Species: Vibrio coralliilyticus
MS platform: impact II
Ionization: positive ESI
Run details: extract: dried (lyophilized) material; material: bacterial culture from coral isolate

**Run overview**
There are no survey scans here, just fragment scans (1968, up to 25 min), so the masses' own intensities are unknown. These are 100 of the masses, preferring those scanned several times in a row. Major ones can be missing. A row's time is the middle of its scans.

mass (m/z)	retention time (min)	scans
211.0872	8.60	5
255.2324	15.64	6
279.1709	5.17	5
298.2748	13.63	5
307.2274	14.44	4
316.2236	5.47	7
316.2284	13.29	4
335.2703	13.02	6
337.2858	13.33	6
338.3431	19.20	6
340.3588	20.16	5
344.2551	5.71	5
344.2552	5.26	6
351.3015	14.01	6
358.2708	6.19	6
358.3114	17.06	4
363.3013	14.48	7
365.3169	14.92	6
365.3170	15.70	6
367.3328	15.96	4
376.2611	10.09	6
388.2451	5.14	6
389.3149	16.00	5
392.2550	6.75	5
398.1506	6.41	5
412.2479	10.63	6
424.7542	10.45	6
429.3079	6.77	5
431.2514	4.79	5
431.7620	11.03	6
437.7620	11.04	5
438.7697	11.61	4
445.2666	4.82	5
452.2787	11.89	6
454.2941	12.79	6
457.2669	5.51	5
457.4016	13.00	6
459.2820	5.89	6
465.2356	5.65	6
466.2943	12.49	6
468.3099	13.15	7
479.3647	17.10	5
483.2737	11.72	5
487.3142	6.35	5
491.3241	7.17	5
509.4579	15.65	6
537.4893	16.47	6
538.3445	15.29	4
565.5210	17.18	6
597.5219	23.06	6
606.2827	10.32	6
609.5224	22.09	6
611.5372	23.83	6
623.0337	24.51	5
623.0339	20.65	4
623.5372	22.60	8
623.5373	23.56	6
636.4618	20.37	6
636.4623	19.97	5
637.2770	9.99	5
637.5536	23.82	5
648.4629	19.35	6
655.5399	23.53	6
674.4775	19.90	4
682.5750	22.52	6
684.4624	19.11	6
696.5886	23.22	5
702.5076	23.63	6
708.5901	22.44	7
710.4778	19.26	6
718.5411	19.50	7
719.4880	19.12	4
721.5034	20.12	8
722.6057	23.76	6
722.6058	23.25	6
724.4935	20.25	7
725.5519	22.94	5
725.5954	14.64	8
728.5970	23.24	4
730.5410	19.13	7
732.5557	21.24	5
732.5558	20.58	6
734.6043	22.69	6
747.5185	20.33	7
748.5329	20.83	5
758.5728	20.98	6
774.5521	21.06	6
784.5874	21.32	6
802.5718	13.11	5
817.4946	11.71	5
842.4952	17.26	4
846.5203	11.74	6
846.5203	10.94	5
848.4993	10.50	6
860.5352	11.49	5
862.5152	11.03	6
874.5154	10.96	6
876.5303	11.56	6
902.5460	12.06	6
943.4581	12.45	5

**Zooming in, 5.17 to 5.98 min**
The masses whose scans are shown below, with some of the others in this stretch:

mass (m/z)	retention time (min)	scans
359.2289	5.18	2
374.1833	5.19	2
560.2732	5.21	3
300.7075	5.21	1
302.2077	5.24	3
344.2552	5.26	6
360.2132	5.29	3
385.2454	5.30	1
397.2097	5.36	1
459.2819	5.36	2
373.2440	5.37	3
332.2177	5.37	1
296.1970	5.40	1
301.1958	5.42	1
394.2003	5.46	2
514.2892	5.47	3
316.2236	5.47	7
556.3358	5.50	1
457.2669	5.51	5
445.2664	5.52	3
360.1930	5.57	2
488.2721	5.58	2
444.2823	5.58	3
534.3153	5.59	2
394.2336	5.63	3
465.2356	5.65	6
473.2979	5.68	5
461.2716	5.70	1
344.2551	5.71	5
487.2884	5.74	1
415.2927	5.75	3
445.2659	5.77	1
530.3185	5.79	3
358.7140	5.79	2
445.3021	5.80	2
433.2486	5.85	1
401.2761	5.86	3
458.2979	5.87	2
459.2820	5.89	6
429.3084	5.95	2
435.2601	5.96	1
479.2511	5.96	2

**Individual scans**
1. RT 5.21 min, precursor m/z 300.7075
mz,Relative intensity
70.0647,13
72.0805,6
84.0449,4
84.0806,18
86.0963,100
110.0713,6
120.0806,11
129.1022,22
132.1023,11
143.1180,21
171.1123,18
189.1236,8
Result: Low-mass fragments fit 86.0963 C5H12N+, 84.0806 C5H10N+, 72.0805 C4H10N+, 70.0647 C4H8N+. Often a marker: 86.0963 (leucine or isoleucine immonium), 84.0806 (lysine or pipecolate immonium); isomers are possible.

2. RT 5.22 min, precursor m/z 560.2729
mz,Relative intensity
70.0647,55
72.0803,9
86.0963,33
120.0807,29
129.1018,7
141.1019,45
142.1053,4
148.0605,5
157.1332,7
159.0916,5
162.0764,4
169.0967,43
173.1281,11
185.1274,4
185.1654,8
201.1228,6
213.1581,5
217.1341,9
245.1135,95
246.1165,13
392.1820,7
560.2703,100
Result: Likely CC(N)C(=O)N1CCCC1C(=O)NC(Cc1ccccc1)C(=O)N1CCCC1C(=O)NC(CCC(=O)O)C(=O)O or a close isomer (C27H37N5O8, [M+H]+).
Peak assignments: 70.0647 C4H8N+ | 72.0803 C4H10N+ | 86.0963 C5H12N+ | 120.0807 C8H10N+ | 129.1018 C6H13N2O+ | 141.1019 C7H13N2O+ | 148.0605 C5H10NO4+ | 157.1332 C8H17N2O+ | 159.0916 C10H11N2+ | 169.0967 C8H13N2O2+ | 173.1281 C8H17N2O2+ | 185.1274 C9H17N2O2+ | 185.1654 C10H21N2O+ | 201.1228 C9H17N2O3+ | 217.1341 C13H17N2O+ | 245.1135 C10H17N2O5+ | 392.1820 C19H26N3O6+ | 560.2703 C27H38N5O8+ precursor

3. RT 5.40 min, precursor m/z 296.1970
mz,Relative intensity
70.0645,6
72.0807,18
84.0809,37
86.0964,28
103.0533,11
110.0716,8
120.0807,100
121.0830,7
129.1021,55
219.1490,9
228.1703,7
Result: Best ion formula, uncertain: C15H26N3O3+. Another ion of the same compound would help confirm this.
Peak assignments: 70.0645 C4H8N+ | 72.0807 C4H10N+ | 84.0809 C5H10N+ | 86.0964 C5H12N+ | 103.0533 C8H7+ | 110.0716 C5H8N3+ | 120.0807 C8H10N+ | 129.1021 C6H13N2O+ | 219.1490 C13H19N2O+ loss of C2H7NO2 | 228.1703 C11H22N3O2+ loss of C4H4O

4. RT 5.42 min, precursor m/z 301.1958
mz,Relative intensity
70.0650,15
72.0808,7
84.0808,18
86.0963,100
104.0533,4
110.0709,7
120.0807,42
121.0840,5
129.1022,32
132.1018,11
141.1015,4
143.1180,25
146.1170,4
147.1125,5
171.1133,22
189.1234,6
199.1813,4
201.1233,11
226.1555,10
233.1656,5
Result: Ranked ion formulas (unconfirmed): C15H29N2O2S+ 0.33. Low-mass fragments fit 143.1180 C7H15N2O+, 132.1018 C6H14NO2+, 129.1022 C6H13N2O+, 86.0963 C5H12N+, 84.0808 C5H10N+, 72.0808 C4H10N+, 70.0650 C4H8N+. Often a marker: 86.0963 (leucine or isoleucine immonium), 84.0808 (lysine or pipecolate immonium); isomers are possible.

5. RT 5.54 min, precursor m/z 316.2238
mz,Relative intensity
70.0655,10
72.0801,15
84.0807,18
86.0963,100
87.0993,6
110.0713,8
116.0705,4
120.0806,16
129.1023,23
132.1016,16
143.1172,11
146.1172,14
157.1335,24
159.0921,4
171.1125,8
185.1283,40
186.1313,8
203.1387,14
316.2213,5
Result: Tentatively Ala-Leu-Ile, CCC(C)C(NC(=O)C(CC(C)C)NC(=O)C(C)N)C(=O)O or a related isomer (C15H29N3O4, [M+H]+).
Peak assignments: 70.0655 C4H8N+ | 72.0801 C4H10N+ | 84.0807 C5H10N+ | 86.0963 C5H12N+ | 110.0713 C5H8N3+ | 116.0705 C5H10NO2+ | 120.0806 C8H10N+ | 129.1023 C6H13N2O+ | 132.1016 C6H14NO2+ | 143.1172 C7H15N2O+ | 146.1172 C7H16NO2+ | 157.1335 C8H17N2O+ | 159.0921 C10H11N2+ | 171.1125 C8H15N2O2+ | 185.1283 C9H17N2O2+ | 203.1387 C9H19N2O3+ | 316.2213 C15H30N3O4+ precursor

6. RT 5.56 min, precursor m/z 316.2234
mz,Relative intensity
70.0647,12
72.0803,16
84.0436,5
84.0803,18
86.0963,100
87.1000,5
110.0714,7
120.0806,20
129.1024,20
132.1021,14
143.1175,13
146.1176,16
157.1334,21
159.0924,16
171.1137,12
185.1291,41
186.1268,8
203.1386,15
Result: Likely formula C15H29N3O4 ([M+H]+, ion C15H30N3O4+). A better scan would help confirm this.
Peak assignments: 70.0647 C4H8N+ | 72.0803 C4H10N+ | 84.0436 C4H6NO+ | 84.0803 C5H10N+ | 86.0963 C5H12N+ | 110.0714 C5H8N3+ | 120.0806 C8H10N+ | 129.1024 C6H13N2O+ | 132.1021 C6H14NO2+ | 143.1175 C7H15N2O+ | 146.1176 C7H16NO2+ | 157.1334 C8H17N2O+ | 159.0924 C10H11N2+ | 185.1291 C9H17N2O2+ | 186.1268 C13H16N+ | 203.1386 C9H19N2O3+

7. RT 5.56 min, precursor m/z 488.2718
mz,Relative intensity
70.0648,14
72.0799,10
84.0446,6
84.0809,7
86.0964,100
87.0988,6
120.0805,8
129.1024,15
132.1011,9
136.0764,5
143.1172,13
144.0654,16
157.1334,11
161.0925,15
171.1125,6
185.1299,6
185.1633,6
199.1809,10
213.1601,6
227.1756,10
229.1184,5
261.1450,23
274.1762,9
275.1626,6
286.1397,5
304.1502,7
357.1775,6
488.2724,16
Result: Low-mass fragments fit 157.1334 C8H17N2O+, 144.0654 C6H10NO3+, 129.1024 C6H13N2O+, 120.0805 C8H10N+, 86.0964 C5H12N+, 84.0809 C5H10N+, 84.0446 C4H6NO+, 72.0799 C4H10N+, 70.0648 C4H8N+. Often a marker: 86.0964 (leucine or isoleucine immonium); isomers are possible.

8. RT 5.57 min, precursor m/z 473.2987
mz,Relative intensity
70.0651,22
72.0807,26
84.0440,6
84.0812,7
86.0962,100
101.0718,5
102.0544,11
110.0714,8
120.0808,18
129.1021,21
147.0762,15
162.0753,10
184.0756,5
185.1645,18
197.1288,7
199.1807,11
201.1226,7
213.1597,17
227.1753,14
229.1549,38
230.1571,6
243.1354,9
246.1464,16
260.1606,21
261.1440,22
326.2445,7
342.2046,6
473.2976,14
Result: Likely formula C22H40N4O7 ([M+H]+, ion C22H41N4O7+). A better scan would help confirm this.
Peak assignments: 70.0651 C4H8N+ | 72.0807 C4H10N+ | 84.0440 C4H6NO+ | 84.0812 C5H10N+ | 86.0962 C5H12N+ | 101.0718 C4H9N2O+ | 102.0544 C4H8NO2+ | 110.0714 C5H8N3+ | 120.0808 C8H10N+ | 129.1021 C6H13N2O+ | 147.0762 C5H11N2O3+ | 162.0753 C6H12NO4+ | 184.0756 C12H10NO+ | 185.1645 C10H21N2O+ | 197.1288 C10H17N2O2+ | 199.1807 C11H23N2O+ | 201.1226 C9H17N2O3+ | 213.1597 C11H21N2O2+ | 227.1753 C12H23N2O2+ | 229.1549 C11H21N2O3+ | 260.1606 C11H22N3O4+ | 261.1440 C11H21N2O5+ | 326.2445 C17H32N3O3+ | 473.2976 C22H41N4O7+ precursor

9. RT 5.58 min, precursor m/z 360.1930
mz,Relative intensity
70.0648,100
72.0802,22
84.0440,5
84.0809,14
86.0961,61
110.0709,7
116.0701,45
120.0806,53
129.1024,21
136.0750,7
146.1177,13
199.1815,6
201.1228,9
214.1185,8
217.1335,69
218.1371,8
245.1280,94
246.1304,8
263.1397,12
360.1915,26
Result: Likely formula C19H25N3O4 ([M+H]+, ion C19H26N3O4+).
Peak assignments: 70.0648 C4H8N+ | 72.0802 C4H10N+ | 84.0440 C4H6NO+ | 84.0809 C5H10N+ | 86.0961 C5H12N+ | 110.0709 C5H8N3+ | 116.0701 C5H10NO2+ | 120.0806 C8H10N+ | 129.1024 C6H13N2O+ | 136.0750 C8H10NO+ | 146.1177 C7H16NO2+ | 201.1228 C9H17N2O3+ | 214.1185 C9H16N3O3+ | 217.1335 C13H17N2O+ | 245.1280 C14H17N2O2+ | 263.1397 C14H19N2O3+ loss of C5H7NO | 360.1915 C19H26N3O4+ precursor
Candidates for C19H25N3O4 [M+H]+, with the chance of each: Pro-Phe-Pro, O=C(NC(Cc1ccccc1)C(=O)N1CCCC1C(=O)O)C1CCCN1 (0.49) | Phe-Pro-Pro, NC(Cc1ccccc1)C(=O)N1CCCC1C(=O)N1CCCC1C(=O)O (0.06) | none of these (0.45)

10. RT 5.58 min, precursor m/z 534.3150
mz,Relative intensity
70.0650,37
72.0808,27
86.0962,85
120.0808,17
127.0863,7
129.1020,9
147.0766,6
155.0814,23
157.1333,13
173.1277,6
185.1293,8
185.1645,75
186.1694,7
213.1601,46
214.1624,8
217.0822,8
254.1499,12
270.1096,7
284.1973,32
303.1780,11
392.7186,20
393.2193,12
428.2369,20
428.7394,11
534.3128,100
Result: Ranked ion formulas (unconfirmed): C23H44N5O9+ 0.18. Low-mass fragments fit 157.1333 C8H17N2O+, 155.0814 C7H11N2O2+, 147.0766 C5H11N2O3+, 129.1020 C6H13N2O+, 120.0808 C8H10N+, 86.0962 C5H12N+, 72.0808 C4H10N+, 70.0650 C4H8N+. Often a marker: 120.0808 (phenylalanine immonium), 86.0962 (leucine or isoleucine immonium), 70.0650 (proline immonium); isomers are possible.

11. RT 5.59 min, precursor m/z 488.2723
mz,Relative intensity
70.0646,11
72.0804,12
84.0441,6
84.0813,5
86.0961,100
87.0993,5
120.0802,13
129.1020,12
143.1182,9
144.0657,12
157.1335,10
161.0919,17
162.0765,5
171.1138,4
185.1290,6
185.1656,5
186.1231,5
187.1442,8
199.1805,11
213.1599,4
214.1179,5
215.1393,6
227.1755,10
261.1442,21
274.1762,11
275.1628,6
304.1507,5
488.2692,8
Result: Ranked ion formulas (unconfirmed): C21H38N5O8+ 0.12. Low-mass fragments fit 161.0919 C6H13N2O3+, 157.1335 C8H17N2O+, 144.0657 C6H10NO3+, 143.1182 C7H15N2O+, 120.0802 C8H10N+, 86.0961 C5H12N+, 84.0441 C4H6NO+, 72.0804 C4H10N+, 70.0646 C4H8N+. Often a marker: 86.0961 (leucine or isoleucine immonium); isomers are possible.

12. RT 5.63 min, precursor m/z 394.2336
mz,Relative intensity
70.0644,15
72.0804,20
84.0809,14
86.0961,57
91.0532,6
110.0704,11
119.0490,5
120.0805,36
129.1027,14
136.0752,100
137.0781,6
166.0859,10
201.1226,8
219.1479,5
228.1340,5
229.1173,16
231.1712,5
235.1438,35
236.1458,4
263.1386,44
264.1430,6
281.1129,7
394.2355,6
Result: Likely formula C20H31N3O5 ([M+H]+, ion C20H32N3O5+).
Peak assignments: 70.0644 C4H8N+ | 72.0804 C4H10N+ | 84.0809 C5H10N+ | 86.0961 C5H12N+ | 91.0532 C7H7+ | 110.0704 C5H8N3+ | 119.0490 C8H7O+ | 120.0805 C8H10N+ | 129.1027 C6H13N2O+ | 136.0752 C8H10NO+ | 166.0859 C9H12NO2+ | 201.1226 C9H17N2O3+ | 219.1479 C13H19N2O+ | 228.1340 C10H18N3O3+ | 229.1173 C10H17N2O4+ | 231.1712 C11H23N2O3+ | 235.1438 C13H19N2O2+ | 263.1386 C14H19N2O3+ | 281.1129 C13H17N2O5+ | 394.2355 C20H32N3O5+ precursor
Candidates for C20H31N3O5 [M+H]+, with the chance of each: Tyr-Val-Leu, CC(C)CC(NC(=O)C(NC(=O)C(N)Cc1ccc(O)cc1)C(C)C)C(=O)O (0.07) | Val-Tyr-Ile, CCC(C)C(NC(=O)C(Cc1ccc(O)cc1)NC(=O)C(N)C(C)C)C(=O)O (0.03) | none of these (0.90)

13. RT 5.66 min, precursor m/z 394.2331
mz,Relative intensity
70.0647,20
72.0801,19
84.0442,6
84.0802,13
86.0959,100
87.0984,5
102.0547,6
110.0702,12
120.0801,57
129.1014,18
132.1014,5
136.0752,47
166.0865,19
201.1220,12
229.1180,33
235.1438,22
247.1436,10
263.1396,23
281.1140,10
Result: Likely formula C20H31N3O5 ([M+H]+, ion C20H32N3O5+). A better scan would help confirm this.
Peak assignments: 70.0647 C4H8N+ | 72.0801 C4H10N+ | 84.0442 C4H6NO+ | 84.0802 C5H10N+ | 86.0959 C5H12N+ | 102.0547 C4H8NO2+ | 120.0801 C8H10N+ | 129.1014 C6H13N2O+ | 132.1014 C6H14NO2+ | 136.0752 C8H10NO+ | 166.0865 C9H12NO2+ | 229.1180 C10H17N2O4+ | 235.1438 C13H19N2O2+ | 247.1436 C14H19N2O2+ | 263.1396 C14H19N2O3+ | 281.1140 C13H17N2O5+

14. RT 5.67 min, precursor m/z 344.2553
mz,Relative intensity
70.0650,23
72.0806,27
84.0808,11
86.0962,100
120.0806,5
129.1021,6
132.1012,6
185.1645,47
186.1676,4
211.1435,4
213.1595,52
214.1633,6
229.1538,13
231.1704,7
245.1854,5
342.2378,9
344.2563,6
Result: Likely formula C17H33N3O4 ([M+H]+, ion C17H34N3O4+). Class: Polypeptides.
Peak assignments: 70.0650 C4H8N+ | 72.0806 C4H10N+ | 84.0808 C5H10N+ | 86.0962 C5H12N+ | 120.0806 C8H10N+ | 129.1021 C6H13N2O+ | 132.1012 C6H14NO2+ | 185.1645 C10H21N2O+ | 211.1435 C11H19N2O2+ | 213.1595 C11H21N2O2+ | 229.1538 C11H21N2O3+ | 231.1704 C11H23N2O3+ | 245.1854 C12H25N2O3+ loss of C5H9NO | 344.2563 C17H34N3O4+ precursor
Candidates for C17H33N3O4 [M+H]+, with the chance of each: Val-Ile-Ile, CCC(C)C(NC(=O)C(NC(=O)C(N)C(C)C)C(C)CC)C(=O)O (0.06) | Val-Ile-Leu, CCC(C)C(NC(=O)C(N)C(C)C)C(=O)NC(CC(C)C)C(=O)O (0.04) | Val-Leu-Ile, CCC(C)C(NC(=O)C(CC(C)C)NC(=O)C(N)C(C)C)C(=O)O (0.03) | none of these (0.87)

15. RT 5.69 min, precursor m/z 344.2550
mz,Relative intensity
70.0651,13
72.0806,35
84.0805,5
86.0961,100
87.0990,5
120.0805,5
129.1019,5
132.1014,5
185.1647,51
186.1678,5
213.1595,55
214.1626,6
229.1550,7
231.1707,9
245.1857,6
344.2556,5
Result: Likely formula C17H33N3O4 ([M+H]+, ion C17H34N3O4+). Class: Polypeptides.
Peak assignments: 70.0651 C4H8N+ | 72.0806 C4H10N+ | 84.0805 C5H10N+ | 86.0961 C5H12N+ | 120.0805 C8H10N+ | 129.1019 C6H13N2O+ | 132.1014 C6H14NO2+ | 185.1647 C10H21N2O+ | 213.1595 C11H21N2O2+ | 229.1550 C11H21N2O3+ | 231.1707 C11H23N2O3+ | 245.1857 C12H25N2O3+ loss of C5H9NO | 344.2556 C17H34N3O4+ precursor
Candidates for C17H33N3O4 [M+H]+, with the chance of each: Val-Ile-Ile, CCC(C)C(NC(=O)C(NC(=O)C(N)C(C)C)C(C)CC)C(=O)O (0.06) | Val-Ile-Leu, CCC(C)C(NC(=O)C(N)C(C)C)C(=O)NC(CC(C)C)C(=O)O (0.04) | Val-Leu-Ile, CCC(C)C(NC(=O)C(CC(C)C)NC(=O)C(N)C(C)C)C(=O)O (0.03) | none of these (0.87)

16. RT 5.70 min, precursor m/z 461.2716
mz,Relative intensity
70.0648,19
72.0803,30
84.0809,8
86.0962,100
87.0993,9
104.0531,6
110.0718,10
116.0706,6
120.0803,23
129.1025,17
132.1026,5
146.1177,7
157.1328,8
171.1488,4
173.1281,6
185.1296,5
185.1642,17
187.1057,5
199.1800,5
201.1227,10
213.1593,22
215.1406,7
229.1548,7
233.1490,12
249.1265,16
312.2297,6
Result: Low-mass fragments fit 146.1177 C7H16NO2+, 132.1026 C6H14NO2+, 129.1025 C6H13N2O+, 120.0803 C8H10N+, 116.0706 C5H10NO2+, 86.0962 C5H12N+, 84.0809 C5H10N+, 72.0803 C4H10N+, 70.0648 C4H8N+. Often a marker: 120.0803 (phenylalanine immonium), 86.0962 (leucine or isoleucine immonium), 70.0648 (proline immonium); isomers are possible.

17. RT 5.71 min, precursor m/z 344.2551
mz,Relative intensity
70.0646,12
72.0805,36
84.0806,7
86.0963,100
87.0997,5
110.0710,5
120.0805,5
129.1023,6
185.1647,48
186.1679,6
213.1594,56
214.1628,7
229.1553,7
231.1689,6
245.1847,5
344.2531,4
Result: Likely formula C17H33N3O4 ([M+H]+, ion C17H34N3O4+). Class: Polypeptides.
Peak assignments: 70.0646 C4H8N+ | 72.0805 C4H10N+ | 84.0806 C5H10N+ | 86.0963 C5H12N+ | 110.0710 C5H8N3+ | 120.0805 C8H10N+ | 129.1023 C6H13N2O+ | 185.1647 C10H21N2O+ | 213.1594 C11H21N2O2+ | 229.1553 C11H21N2O3+ | 245.1847 C12H25N2O3+ loss of C5H9NO | 344.2531 C17H34N3O4+ precursor
Candidates for C17H33N3O4 [M+H]+, with the chance of each: Val-Ile-Ile, CCC(C)C(NC(=O)C(NC(=O)C(N)C(C)C)C(C)CC)C(=O)O (0.06) | Val-Ile-Leu, CCC(C)C(NC(=O)C(N)C(C)C)C(=O)NC(CC(C)C)C(=O)O (0.04) | Val-Leu-Ile, CCC(C)C(NC(=O)C(CC(C)C)NC(=O)C(N)C(C)C)C(=O)O (0.03) | none of these (0.87)

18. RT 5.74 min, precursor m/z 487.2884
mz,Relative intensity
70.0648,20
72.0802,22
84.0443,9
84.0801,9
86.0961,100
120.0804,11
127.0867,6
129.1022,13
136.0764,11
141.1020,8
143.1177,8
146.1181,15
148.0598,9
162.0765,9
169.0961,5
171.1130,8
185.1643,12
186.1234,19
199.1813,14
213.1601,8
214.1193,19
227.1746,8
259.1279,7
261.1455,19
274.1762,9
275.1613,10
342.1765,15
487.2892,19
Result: Ranked ion formulas (unconfirmed): C21H39N6O7+ 0.12. Low-mass fragments fit 146.1181 C7H16NO2+, 143.1177 C7H15N2O+, 141.1020 C7H13N2O+, 136.0764 C8H10NO+, 129.1022 C6H13N2O+, 127.0867 C6H11N2O+, 120.0804 C8H10N+, 86.0961 C5H12N+, 84.0801 C5H10N+, 84.0443 C4H6NO+, 72.0802 C4H10N+, 70.0648 C4H8N+. Often a marker: 86.0961 (leucine or isoleucine immonium), 70.0648 (proline immonium); isomers are possible.

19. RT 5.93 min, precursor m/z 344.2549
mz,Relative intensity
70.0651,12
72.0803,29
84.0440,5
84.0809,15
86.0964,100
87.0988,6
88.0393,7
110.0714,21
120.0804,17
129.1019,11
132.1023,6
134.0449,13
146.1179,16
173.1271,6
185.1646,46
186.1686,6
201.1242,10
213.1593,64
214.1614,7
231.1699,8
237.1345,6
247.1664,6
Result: Likely formula C17H33N3O4 ([M+H]+, ion C17H34N3O4+). Class: Polypeptides.
Peak assignments: 70.0651 C4H8N+ | 72.0803 C4H10N+ | 84.0440 C4H6NO+ | 84.0809 C5H10N+ | 86.0964 C5H12N+ | 88.0393 C3H6NO2+ | 110.0714 C5H8N3+ | 120.0804 C8H10N+ | 129.1019 C6H13N2O+ | 132.1023 C6H14NO2+ | 134.0449 C4H8NO4+ | 146.1179 C7H16NO2+ | 185.1646 C10H21N2O+ | 201.1242 C9H17N2O3+ | 213.1593 C11H21N2O2+ | 231.1699 C11H23N2O3+
Candidates for C17H33N3O4 [M+H]+, with the chance of each: Val-Ile-Ile, CCC(C)C(NC(=O)C(NC(=O)C(N)C(C)C)C(C)CC)C(=O)O (0.06) | Val-Ile-Leu, CCC(C)C(NC(=O)C(N)C(C)C)C(=O)NC(CC(C)C)C(=O)O (0.04) | Val-Leu-Ile, CCC(C)C(NC(=O)C(CC(C)C)NC(=O)C(N)C(C)C)C(=O)O (0.03) | none of these (0.87)

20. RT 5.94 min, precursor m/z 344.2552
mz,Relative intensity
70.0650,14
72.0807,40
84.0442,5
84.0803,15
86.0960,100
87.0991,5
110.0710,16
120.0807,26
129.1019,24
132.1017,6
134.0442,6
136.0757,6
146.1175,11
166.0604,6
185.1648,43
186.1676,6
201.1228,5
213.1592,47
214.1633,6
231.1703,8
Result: Likely formula C17H33N3O4 ([M+H]+, ion C17H34N3O4+). Class: Polypeptides.
Peak assignments: 70.0650 C4H8N+ | 72.0807 C4H10N+ | 84.0442 C4H6NO+ | 84.0803 C5H10N+ | 86.0960 C5H12N+ | 110.0710 C5H8N3+ | 120.0807 C8H10N+ | 129.1019 C6H13N2O+ | 132.1017 C6H14NO2+ | 134.0442 C4H8NO4+ | 136.0757 C8H10NO+ | 146.1175 C7H16NO2+ | 166.0604 C7H8N3O2+ | 185.1648 C10H21N2O+ | 201.1228 C9H17N2O3+ | 213.1592 C11H21N2O2+ | 231.1703 C11H23N2O3+
Candidates for C17H33N3O4 [M+H]+, with the chance of each: Val-Ile-Ile, CCC(C)C(NC(=O)C(NC(=O)C(N)C(C)C)C(C)CC)C(=O)O (0.06) | Val-Ile-Leu, CCC(C)C(NC(=O)C(N)C(C)C)C(=O)NC(CC(C)C)C(=O)O (0.04) | Val-Leu-Ile, CCC(C)C(NC(=O)C(CC(C)C)NC(=O)C(N)C(C)C)C(=O)O (0.03) | none of these (0.87)

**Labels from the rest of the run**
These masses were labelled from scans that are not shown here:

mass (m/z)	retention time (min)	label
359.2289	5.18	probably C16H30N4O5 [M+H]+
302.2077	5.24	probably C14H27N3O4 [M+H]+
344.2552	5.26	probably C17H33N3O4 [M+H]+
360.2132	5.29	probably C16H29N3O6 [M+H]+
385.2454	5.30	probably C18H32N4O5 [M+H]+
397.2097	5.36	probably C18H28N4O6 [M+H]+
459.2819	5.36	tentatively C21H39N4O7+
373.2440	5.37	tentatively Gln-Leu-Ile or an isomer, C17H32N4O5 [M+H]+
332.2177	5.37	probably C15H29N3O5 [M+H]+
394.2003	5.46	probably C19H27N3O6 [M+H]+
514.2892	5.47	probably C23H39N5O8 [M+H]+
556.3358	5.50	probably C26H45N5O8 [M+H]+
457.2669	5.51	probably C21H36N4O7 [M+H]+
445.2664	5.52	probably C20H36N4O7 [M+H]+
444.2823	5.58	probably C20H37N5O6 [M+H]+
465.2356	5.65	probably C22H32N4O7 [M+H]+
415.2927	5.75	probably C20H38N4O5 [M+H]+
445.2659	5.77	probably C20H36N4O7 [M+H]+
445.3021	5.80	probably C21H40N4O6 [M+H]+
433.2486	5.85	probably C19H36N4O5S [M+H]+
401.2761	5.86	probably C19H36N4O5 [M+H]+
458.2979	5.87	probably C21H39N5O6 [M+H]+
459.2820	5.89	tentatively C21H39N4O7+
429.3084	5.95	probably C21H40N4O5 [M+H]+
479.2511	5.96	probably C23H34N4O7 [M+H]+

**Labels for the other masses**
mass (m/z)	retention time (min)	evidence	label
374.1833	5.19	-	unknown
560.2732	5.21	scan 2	likely CC(N)C(=O)N1CCCC1C(=O)NC(Cc1ccccc1)C(=O)N1CCCC1C(=O)NC(CCC(=O)O)C(=O)O or an isomer, C27H37N5O8 [M+H]+
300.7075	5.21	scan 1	unknown
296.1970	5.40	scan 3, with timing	probably [M+H-2H2O]+ of the molecule that gives 332.2177 (C15H29N3O5)
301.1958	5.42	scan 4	unknown
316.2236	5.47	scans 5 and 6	tentatively Ala-Leu-Ile or an isomer, C15H29N3O4 [M+H]+
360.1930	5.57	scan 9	probably C19H25N3O4 [M+H]+
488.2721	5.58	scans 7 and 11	unknown
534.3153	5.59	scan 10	unknown
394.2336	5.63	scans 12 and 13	probably C20H31N3O5 [M+H]+
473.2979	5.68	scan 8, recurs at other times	probably C22H40N4O7 [M+H]+ (perhaps background, or a peak's tail)
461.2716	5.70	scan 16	unknown
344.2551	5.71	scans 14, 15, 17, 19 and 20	probably C17H33N3O4 [M+H]+
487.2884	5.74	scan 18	unknown
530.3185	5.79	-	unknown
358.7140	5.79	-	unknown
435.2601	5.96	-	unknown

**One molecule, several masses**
- At 5.37 min, 2 masses probably come from one molecule, C15H29N3O5: 332.2177 [M+H]+ and 296.1970 [M+H-2H2O]+.